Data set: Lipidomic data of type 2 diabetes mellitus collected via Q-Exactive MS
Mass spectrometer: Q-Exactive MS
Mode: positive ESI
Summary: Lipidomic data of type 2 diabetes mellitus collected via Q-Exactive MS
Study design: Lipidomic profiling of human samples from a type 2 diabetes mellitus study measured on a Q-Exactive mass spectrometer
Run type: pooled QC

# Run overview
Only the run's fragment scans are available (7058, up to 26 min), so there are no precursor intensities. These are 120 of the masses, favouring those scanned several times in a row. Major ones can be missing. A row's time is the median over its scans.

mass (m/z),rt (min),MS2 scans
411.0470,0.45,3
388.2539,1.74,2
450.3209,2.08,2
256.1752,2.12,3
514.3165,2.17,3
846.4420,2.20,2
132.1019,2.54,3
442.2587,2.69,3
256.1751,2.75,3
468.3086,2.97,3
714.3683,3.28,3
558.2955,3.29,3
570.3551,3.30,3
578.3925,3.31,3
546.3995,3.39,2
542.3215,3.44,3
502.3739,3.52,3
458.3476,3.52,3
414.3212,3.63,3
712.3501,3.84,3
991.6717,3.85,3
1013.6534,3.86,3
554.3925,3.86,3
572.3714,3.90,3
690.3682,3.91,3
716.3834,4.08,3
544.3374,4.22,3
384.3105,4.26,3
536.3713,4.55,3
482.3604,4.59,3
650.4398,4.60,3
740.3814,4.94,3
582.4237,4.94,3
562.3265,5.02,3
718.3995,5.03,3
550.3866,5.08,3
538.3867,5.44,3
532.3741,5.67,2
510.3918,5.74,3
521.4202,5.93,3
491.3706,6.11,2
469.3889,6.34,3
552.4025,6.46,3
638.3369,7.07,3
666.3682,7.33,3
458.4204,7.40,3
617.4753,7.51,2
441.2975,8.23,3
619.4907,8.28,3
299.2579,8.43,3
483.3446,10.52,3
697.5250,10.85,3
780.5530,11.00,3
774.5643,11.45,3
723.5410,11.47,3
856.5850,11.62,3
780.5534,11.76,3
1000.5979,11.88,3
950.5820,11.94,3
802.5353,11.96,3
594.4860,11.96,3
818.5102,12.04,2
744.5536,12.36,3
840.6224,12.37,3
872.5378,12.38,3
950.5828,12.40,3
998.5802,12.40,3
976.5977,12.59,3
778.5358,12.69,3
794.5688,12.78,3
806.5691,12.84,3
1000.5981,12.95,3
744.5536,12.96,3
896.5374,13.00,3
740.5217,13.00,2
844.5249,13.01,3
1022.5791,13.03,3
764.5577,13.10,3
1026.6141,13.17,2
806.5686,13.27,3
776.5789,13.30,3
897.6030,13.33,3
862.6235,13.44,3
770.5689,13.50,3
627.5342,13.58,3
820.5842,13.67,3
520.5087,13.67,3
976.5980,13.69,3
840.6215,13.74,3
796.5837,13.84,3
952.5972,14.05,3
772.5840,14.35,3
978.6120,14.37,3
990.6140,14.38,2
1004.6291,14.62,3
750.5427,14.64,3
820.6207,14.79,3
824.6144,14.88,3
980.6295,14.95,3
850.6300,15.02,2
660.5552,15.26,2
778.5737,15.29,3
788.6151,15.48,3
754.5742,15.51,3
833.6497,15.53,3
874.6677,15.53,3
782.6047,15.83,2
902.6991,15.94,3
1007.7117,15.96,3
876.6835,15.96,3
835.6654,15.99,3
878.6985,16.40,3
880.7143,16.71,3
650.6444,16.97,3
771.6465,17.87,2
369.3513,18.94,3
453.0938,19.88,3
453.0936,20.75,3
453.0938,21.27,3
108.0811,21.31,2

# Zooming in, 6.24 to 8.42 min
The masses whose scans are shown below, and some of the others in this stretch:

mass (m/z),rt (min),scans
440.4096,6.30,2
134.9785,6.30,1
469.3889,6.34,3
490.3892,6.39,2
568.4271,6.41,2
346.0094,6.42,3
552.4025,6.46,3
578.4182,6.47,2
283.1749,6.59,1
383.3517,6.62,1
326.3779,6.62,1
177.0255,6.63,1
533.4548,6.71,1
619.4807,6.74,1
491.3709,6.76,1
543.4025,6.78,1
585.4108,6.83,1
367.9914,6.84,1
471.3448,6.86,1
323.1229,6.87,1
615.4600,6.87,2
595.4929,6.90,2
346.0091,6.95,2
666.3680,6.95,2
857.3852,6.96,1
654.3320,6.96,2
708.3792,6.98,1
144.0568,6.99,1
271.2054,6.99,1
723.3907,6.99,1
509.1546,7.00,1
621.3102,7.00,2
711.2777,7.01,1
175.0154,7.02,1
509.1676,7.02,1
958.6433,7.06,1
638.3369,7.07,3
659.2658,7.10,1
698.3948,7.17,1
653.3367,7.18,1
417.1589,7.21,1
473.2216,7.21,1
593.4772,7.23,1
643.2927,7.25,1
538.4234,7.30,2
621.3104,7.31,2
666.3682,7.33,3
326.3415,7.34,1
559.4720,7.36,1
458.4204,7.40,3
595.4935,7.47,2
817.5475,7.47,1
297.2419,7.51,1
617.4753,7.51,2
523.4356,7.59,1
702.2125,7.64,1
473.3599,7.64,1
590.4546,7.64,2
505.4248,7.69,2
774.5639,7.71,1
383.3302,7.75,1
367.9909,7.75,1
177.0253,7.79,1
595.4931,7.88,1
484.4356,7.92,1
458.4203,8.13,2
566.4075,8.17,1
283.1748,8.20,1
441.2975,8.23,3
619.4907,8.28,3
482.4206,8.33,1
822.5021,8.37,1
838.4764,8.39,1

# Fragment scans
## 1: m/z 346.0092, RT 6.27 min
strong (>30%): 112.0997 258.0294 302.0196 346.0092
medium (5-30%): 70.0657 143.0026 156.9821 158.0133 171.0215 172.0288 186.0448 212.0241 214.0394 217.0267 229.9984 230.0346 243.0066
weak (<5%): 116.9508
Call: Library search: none. Formula: undetermined. Mass differences fit CO2 to 302.0196. Fragments with one fitting formula: 70.0657 C4H8N+. Commonly read as 70.0657 (proline immonium), though other structures fit.

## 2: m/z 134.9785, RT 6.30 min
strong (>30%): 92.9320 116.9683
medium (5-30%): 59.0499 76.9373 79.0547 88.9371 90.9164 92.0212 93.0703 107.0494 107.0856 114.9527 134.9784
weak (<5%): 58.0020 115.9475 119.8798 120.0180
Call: Likely inorganic or metal-containing ion.

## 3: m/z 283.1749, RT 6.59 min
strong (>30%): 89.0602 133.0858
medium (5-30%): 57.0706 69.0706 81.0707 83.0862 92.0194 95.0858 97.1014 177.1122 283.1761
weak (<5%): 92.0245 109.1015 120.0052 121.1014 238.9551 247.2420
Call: [M+H]+ of C12H26O7; probably Hexaethylene glycol, OCCOCCOCCOCCOCCOCCO or a near isomer. Class: Organooxygen compounds.
Peak formulas, by exact mass: 283.1761: C12H27O7+ precursor; 177.1122: C8H17O4+; 133.0858: C6H13O3+; 109.1015: C8H13+; 97.1014: C7H13+; 95.0858: C7H11+; 89.0602: C4H9O2+; 83.0862: C6H11+; 81.0707: C6H9+; 69.0706: C5H9+; 57.0706: C4H9+
Structure candidates for C12H26O7 [M+H]+, most likely first: 0.42 Hexaethylene glycol, OCCOCCOCCOCCOCCOCCO; 0.58 something else

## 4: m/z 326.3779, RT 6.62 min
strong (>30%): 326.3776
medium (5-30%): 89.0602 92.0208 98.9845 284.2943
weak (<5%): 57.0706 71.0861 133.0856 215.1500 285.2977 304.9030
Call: Best ion formula, uncertain: C22H48N+. The call may need more than this one scan.

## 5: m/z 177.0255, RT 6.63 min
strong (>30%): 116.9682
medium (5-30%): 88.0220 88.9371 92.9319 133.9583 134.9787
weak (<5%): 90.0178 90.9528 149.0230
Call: Likely inorganic or metal-containing ion.

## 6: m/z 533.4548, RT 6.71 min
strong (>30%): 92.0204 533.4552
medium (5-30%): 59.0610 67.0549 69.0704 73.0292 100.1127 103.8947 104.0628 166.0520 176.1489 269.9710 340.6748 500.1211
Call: The ion is C32H62NaO4+. Another ion of the same compound would help confirm this.

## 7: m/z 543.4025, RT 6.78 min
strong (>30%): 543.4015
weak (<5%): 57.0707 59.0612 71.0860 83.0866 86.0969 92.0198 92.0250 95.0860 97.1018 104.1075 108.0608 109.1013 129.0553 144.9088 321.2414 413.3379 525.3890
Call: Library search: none. Formula: undetermined. Fragments with one fitting formula: 129.0553 C6H9O3+, 109.1013 C8H13+, 104.1075 C5H14NO+, 97.1018 C7H13+, 95.0860 C7H11+, 92.0250 C4H2N3+, 86.0969 C5H12N+, 71.0860 C5H11+. Commonly read as 104.1075 (choline), 86.0969 (leucine or isoleucine immonium), though other structures fit.

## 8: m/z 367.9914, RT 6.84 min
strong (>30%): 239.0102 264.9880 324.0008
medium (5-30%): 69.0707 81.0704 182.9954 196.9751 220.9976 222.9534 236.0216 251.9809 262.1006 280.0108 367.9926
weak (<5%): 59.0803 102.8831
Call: Reads as iron adduct ion (FeC9H14NO11+).

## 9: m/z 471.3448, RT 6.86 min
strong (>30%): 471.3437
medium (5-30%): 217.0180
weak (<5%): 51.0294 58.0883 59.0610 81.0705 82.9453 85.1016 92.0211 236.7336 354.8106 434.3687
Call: The ion is C28H48NaO4+. Another ion of the same compound would help confirm this.

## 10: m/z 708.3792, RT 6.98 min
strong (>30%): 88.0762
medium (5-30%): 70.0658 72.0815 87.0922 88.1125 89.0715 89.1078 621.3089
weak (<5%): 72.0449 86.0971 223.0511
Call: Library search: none. Formula: undetermined. Fragments with one fitting formula: 89.1078 C4H13N2+, 89.0715 C3H9N2O+, 88.1125 C5H14N+, 88.0762 C4H10NO+, 87.0922 C4H11N2+, 72.0815 C4H10N+, 70.0658 C4H8N+.

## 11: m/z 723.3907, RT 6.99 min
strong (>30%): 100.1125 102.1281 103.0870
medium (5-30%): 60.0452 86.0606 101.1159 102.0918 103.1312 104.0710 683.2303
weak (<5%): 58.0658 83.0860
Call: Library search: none. Ranked ion formulas (unconfirmed): C33H59N2O15+ 0.22. Fragments with one fitting formula: 104.0710 C4H10NO2+, 103.0870 C4H11N2O+, 102.1281 C6H16N+, 102.0918 C5H12NO+, 100.1125 C6H14N+, 86.0606 C4H8NO+.

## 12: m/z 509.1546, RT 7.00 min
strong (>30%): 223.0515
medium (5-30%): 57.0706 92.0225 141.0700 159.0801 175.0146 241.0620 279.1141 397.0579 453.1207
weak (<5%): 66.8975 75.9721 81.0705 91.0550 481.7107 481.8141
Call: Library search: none. Ranked ion formulas (unconfirmed): C26H25N2O9+ 0.33. Fragments with one fitting formula: 141.0700 C11H9+, 57.0706 C4H9+.

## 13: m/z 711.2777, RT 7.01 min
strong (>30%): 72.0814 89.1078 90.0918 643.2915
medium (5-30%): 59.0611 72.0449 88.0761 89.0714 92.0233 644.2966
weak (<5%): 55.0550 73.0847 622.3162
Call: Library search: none. Formula: undetermined. Fragments with one fitting formula: 90.0918 C4H12NO+, 89.1078 C4H13N2+, 89.0714 C3H9N2O+, 88.0761 C4H10NO+, 72.0814 C4H10N+, 72.0449 C3H6NO+, 59.0611 C2H7N2+.

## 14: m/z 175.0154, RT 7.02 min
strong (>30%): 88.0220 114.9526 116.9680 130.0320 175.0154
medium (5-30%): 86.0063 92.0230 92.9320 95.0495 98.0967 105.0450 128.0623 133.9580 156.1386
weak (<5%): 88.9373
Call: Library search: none. Formula: undetermined. Mass differences fit HPO3 to 95.0495. Fragments with one fitting formula: 95.0495 C6H7O+.

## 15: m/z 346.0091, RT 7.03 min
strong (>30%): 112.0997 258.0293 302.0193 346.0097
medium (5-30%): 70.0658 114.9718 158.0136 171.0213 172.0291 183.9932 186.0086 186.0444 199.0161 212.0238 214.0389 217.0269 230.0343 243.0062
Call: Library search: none. Formula: undetermined. Mass differences fit CO2 to 302.0193. Fragments with one fitting formula: 70.0658 C4H8N+. Commonly read as 70.0658 (proline immonium), though other structures fit.

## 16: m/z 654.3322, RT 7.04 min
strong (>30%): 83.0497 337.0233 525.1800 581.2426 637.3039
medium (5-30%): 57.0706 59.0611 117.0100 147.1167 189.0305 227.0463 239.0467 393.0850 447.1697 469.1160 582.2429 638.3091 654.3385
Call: Best ion formula, uncertain: C33H54NO8P2+.
Peak formulas, by exact mass: 654.3385: C33H54NO8P2+ precursor; 581.2426: C29H43O8P2+ loss of C4H11N; 525.1800: C25H35O8P2+; 447.1697: C20H33O7P2+; 239.0467: C11H12O4P+; 147.1167: C11H15+; 83.0497: C5H7O+; 57.0706: C4H9+
Structure candidates for C33H50O8P2 [M+NH4]+, most likely first: 0.49 CC(C)(C)c1ccc(OP2(=O)OCC3(CO2)COP(=O)(Oc2ccc(C(C)(C)C)cc2C(C)(C)C)OC3)c(C(C)(C)C)c1; 0.51 something else

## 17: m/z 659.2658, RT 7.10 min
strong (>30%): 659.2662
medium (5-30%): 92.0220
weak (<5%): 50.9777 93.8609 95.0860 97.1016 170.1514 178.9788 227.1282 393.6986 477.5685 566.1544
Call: Best ion formula, uncertain: C33H50KO7P2+. Another ion of the same compound would help confirm this.

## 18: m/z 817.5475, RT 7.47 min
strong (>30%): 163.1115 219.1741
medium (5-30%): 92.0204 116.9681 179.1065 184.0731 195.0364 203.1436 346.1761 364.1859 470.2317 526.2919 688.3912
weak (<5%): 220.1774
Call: Best ion formula, uncertain: C48H73N4O7+.
Peak formulas, by exact mass: 526.2919: C29H40N3O6+; 346.1761: C18H24N3O4+; 219.1741: C15H23O+; 203.1436: C14H19O+; 179.1065: C11H15O2+; 163.1115: C11H15O+
Structure candidates for C48H69N3O7 [M+NH4]+, most likely first: 0.07 CC(C)(C)c1cc(Cn2c(=O)n(Cc3cc(C(C)(C)C)c(O)c(C(C)(C)C)c3)c(=O)n(Cc3cc(C(C)(C)C)c(O)c(C(C)(C)CO)c3)c2=O)cc(C(C)(C)C)c1O (in silico); 0.05 CC(C)(C)c1cc(Cn2c(=O)n(Cc3cc(C(C)(C)C)c(O)c(C(C)(C)C)c3)c(=O)n(Cc3cc(C(C)(C)C)c(O)c(C(C)(C)C)c3O)c2=O)cc(C(C)(C)C)c1O (in silico); 0.04 CC(C)(C)c1cc(Cn2c(=O)n(Cc3cc(C(C)(C)C)c(O)c(C(C)(C)C)c3)c(=O)n(C(O)c3cc(C(C)(C)C)c(O)c(C(C)(C)C)c3)c2=O)cc(C(C)(C)C)c1O (in silico); 0.84 something else

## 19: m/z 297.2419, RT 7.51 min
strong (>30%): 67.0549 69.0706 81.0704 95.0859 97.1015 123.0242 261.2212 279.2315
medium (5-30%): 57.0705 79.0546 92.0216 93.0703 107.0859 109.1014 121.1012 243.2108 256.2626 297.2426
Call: The ion is C18H33O3+.
Peak formulas, by exact mass: 297.2426: C18H33O3+ precursor; 261.2212: C18H29O+ loss of 2 H2O; 243.2108: C18H27+ loss of 3 H2O; 121.1012: C9H13+; 109.1014: C8H13+; 107.0859: C8H11+; 97.1015: C7H13+; 95.0859: C7H11+; 93.0703: C7H9+; 81.0704: C6H9+; 79.0546: C6H7+; 69.0706: C5H9+; 67.0549: C5H7+; 57.0705: C4H9+

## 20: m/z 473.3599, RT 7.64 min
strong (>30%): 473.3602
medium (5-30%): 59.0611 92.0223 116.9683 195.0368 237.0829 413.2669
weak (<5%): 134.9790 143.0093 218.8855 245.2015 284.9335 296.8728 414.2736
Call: Best ion formula, uncertain: C28H50NaO4+. Another ion of the same compound would help confirm this.

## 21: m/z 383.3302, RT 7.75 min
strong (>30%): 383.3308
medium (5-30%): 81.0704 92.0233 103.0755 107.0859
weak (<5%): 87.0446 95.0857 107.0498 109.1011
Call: C27H43O+; most likely C27H42O as [M+H]+. No structure assigned.
Peak formulas, by exact mass: 383.3308: C27H43O+ precursor; 109.1011: C8H13+; 107.0859: C8H11+; 107.0498: C7H7O+; 95.0857: C7H11+; 81.0704: C6H9+
Structure candidates for C27H42O [M+H]+, most likely first: 0.38 3,5-cholestadien-7-one, CC(C)CCCC(C)C1CCC2C3C(=O)C=C4C=CCCC4(C)C3CCC12C; 0.13 CC(C)CCCC(C)C1CCC2C3=CC=C4CC(=O)CCC4(C)C3CCC21C; 0.06 CC(C)CCCC(C)C1CCC2C3C(C=O)=C4C=CCCC4(C)C3CCC12C; 0.03 CC(C)CCCC(C)C1CCC2C3CC(=O)C4=CC=CCC4(C)C3CCC12C; 0.40 something else

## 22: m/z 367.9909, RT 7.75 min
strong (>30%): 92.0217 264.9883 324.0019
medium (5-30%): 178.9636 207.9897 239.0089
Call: Reads as iron adduct ion (FeC9H14NO11+).

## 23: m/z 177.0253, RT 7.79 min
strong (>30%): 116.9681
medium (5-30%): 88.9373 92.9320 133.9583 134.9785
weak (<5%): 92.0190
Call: Likely inorganic or metal-containing ion.

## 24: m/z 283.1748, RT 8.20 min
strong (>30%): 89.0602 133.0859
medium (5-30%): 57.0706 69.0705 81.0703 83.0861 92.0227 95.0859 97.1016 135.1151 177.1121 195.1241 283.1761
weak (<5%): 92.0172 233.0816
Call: [M+H]+ of C12H26O7; probably Hexaethylene glycol, OCCOCCOCCOCCOCCOCCO or a near isomer.
Peak formulas, by exact mass: 283.1761: C12H27O7+ precursor; 195.1241: C8H19O5+ loss of C4H8O2; 177.1121: C8H17O4+; 133.0859: C6H13O3+; 97.1016: C7H13+; 95.0859: C7H11+; 89.0602: C4H9O2+; 83.0861: C6H11+; 81.0703: C6H9+; 69.0705: C5H9+; 57.0706: C4H9+
Structure candidates for C12H26O7 [M+H]+, most likely first: 0.45 Hexaethylene glycol, OCCOCCOCCOCCOCCOCCO; 0.55 something else

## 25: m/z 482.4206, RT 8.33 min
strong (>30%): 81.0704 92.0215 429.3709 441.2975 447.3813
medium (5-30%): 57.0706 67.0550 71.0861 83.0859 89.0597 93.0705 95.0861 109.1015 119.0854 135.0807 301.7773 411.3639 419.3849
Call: C29H56NO4+; most likely C29H52O4 as [M+NH4]+. No structure assigned.

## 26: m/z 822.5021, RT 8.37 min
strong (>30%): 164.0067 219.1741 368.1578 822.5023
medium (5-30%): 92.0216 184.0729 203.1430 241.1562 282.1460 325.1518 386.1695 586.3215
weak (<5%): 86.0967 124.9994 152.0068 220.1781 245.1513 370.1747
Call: Best ion formula, uncertain: C48H69N3NaO7+. Another ion of the same compound would help confirm this.
Peak formulas, by exact mass: 822.5023: C48H69N3NaO7+ precursor; 386.1695: C18H25N3NaO5+; 282.1460: C13H20N3O4+; 219.1741: C15H23O+; 203.1430: C14H19O+; 164.0067: C4H3N3NaO3+; 152.0068: C3H3N3NaO3+

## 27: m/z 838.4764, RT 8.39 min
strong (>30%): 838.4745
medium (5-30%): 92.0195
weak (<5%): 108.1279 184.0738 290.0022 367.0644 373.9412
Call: Best ion formula, uncertain: C48H69KN3O7+. Another ion of the same compound would help confirm this.

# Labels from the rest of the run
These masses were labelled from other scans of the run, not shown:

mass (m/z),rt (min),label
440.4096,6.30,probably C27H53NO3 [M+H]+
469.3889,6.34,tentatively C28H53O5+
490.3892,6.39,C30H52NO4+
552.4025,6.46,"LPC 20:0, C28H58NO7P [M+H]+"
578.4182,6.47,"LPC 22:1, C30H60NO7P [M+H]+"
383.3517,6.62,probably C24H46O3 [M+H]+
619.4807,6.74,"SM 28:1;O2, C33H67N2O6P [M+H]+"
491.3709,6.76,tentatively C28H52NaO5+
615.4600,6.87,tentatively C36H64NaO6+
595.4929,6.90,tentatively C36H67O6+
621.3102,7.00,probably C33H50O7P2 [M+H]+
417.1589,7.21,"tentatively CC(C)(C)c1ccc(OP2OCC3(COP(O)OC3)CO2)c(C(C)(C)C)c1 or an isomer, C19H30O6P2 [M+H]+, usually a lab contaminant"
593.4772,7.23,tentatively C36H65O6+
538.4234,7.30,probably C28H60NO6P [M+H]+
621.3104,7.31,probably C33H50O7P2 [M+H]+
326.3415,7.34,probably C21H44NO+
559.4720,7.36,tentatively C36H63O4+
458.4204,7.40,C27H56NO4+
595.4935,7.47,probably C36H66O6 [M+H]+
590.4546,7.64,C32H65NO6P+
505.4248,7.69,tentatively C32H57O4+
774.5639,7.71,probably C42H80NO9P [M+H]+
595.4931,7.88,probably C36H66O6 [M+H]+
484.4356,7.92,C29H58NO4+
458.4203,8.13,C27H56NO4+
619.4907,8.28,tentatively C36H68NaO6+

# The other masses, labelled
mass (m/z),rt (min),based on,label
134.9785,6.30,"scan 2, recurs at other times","probably an inorganic or metal-containing ion (perhaps background, or a peak's tail)"
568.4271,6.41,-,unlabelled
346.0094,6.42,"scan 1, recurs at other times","unlabelled (perhaps background, or a peak's tail)"
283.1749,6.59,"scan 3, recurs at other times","likely Hexaethylene glycol or an isomer, C12H26O7 [M+H]+, usually a lab contaminant (perhaps background, or a peak's tail)"
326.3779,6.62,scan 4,tentatively C22H48N+
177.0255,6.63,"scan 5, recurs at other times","probably an inorganic or metal-containing ion (perhaps background, or a peak's tail)"
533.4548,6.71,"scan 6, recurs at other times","probably C32H62NaO4+ (perhaps background, or a peak's tail)"
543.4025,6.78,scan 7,unlabelled
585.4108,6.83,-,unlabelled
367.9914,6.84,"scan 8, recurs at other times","probably an iron adduct ion (perhaps background, or a peak's tail)"
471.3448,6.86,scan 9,probably C28H48NaO4+
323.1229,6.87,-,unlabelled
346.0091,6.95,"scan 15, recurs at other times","unlabelled (perhaps background, or a peak's tail)"
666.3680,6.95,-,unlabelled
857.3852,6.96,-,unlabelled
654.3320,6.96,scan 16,tentatively C33H54NO8P2+
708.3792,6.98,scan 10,unlabelled
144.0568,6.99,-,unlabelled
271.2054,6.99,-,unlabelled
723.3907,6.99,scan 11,unlabelled
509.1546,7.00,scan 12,unlabelled
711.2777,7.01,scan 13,unlabelled
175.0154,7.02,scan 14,unlabelled
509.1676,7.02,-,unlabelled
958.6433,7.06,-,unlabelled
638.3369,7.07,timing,probably [M+NH4]+ of the molecule that gives 621.3102 (C33H50O7P2)
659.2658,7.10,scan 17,tentatively C33H50KO7P2+
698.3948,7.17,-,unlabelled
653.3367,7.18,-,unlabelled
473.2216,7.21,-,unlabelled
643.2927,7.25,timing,probably [M+Na]+ of the molecule that gives 621.3104 (C33H50O7P2)
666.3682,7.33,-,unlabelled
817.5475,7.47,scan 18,tentatively C48H73N4O7+
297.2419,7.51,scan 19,C18H33O3+
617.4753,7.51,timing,probably [M+Na]+ of the molecule that gives 595.4935 (C36H66O6)
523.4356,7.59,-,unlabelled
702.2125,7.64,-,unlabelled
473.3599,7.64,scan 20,tentatively C28H50NaO4+
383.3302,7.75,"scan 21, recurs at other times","probably C27H42O [M+H]+ (perhaps background, or a peak's tail)"
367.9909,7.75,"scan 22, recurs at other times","probably an iron adduct ion (perhaps background, or a peak's tail)"
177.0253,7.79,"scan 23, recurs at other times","probably an inorganic or metal-containing ion (perhaps background, or a peak's tail)"
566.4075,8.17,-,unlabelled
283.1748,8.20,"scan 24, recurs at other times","likely Hexaethylene glycol or an isomer, C12H26O7 [M+H]+, usually a lab contaminant (perhaps background, or a peak's tail)"
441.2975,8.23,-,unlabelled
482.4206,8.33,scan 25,probably C29H52O4 [M+NH4]+
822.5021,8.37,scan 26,tentatively C48H69N3NaO7+
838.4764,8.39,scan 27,tentatively C48H69KN3O7+

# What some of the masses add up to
- At 7.00 min, 2 masses probably come from one molecule, C33H50O7P2: 621.3102 [M+H]+ and 638.3369 [M+NH4]+.
- At 7.31 min, 2 masses probably come from one molecule, C33H50O7P2: 621.3104 [M+H]+ and 643.2927 [M+Na]+.
- At 7.47 min, 2 masses probably come from one molecule, C36H66O6: 595.4935 [M+H]+ and 617.4753 [M+Na]+.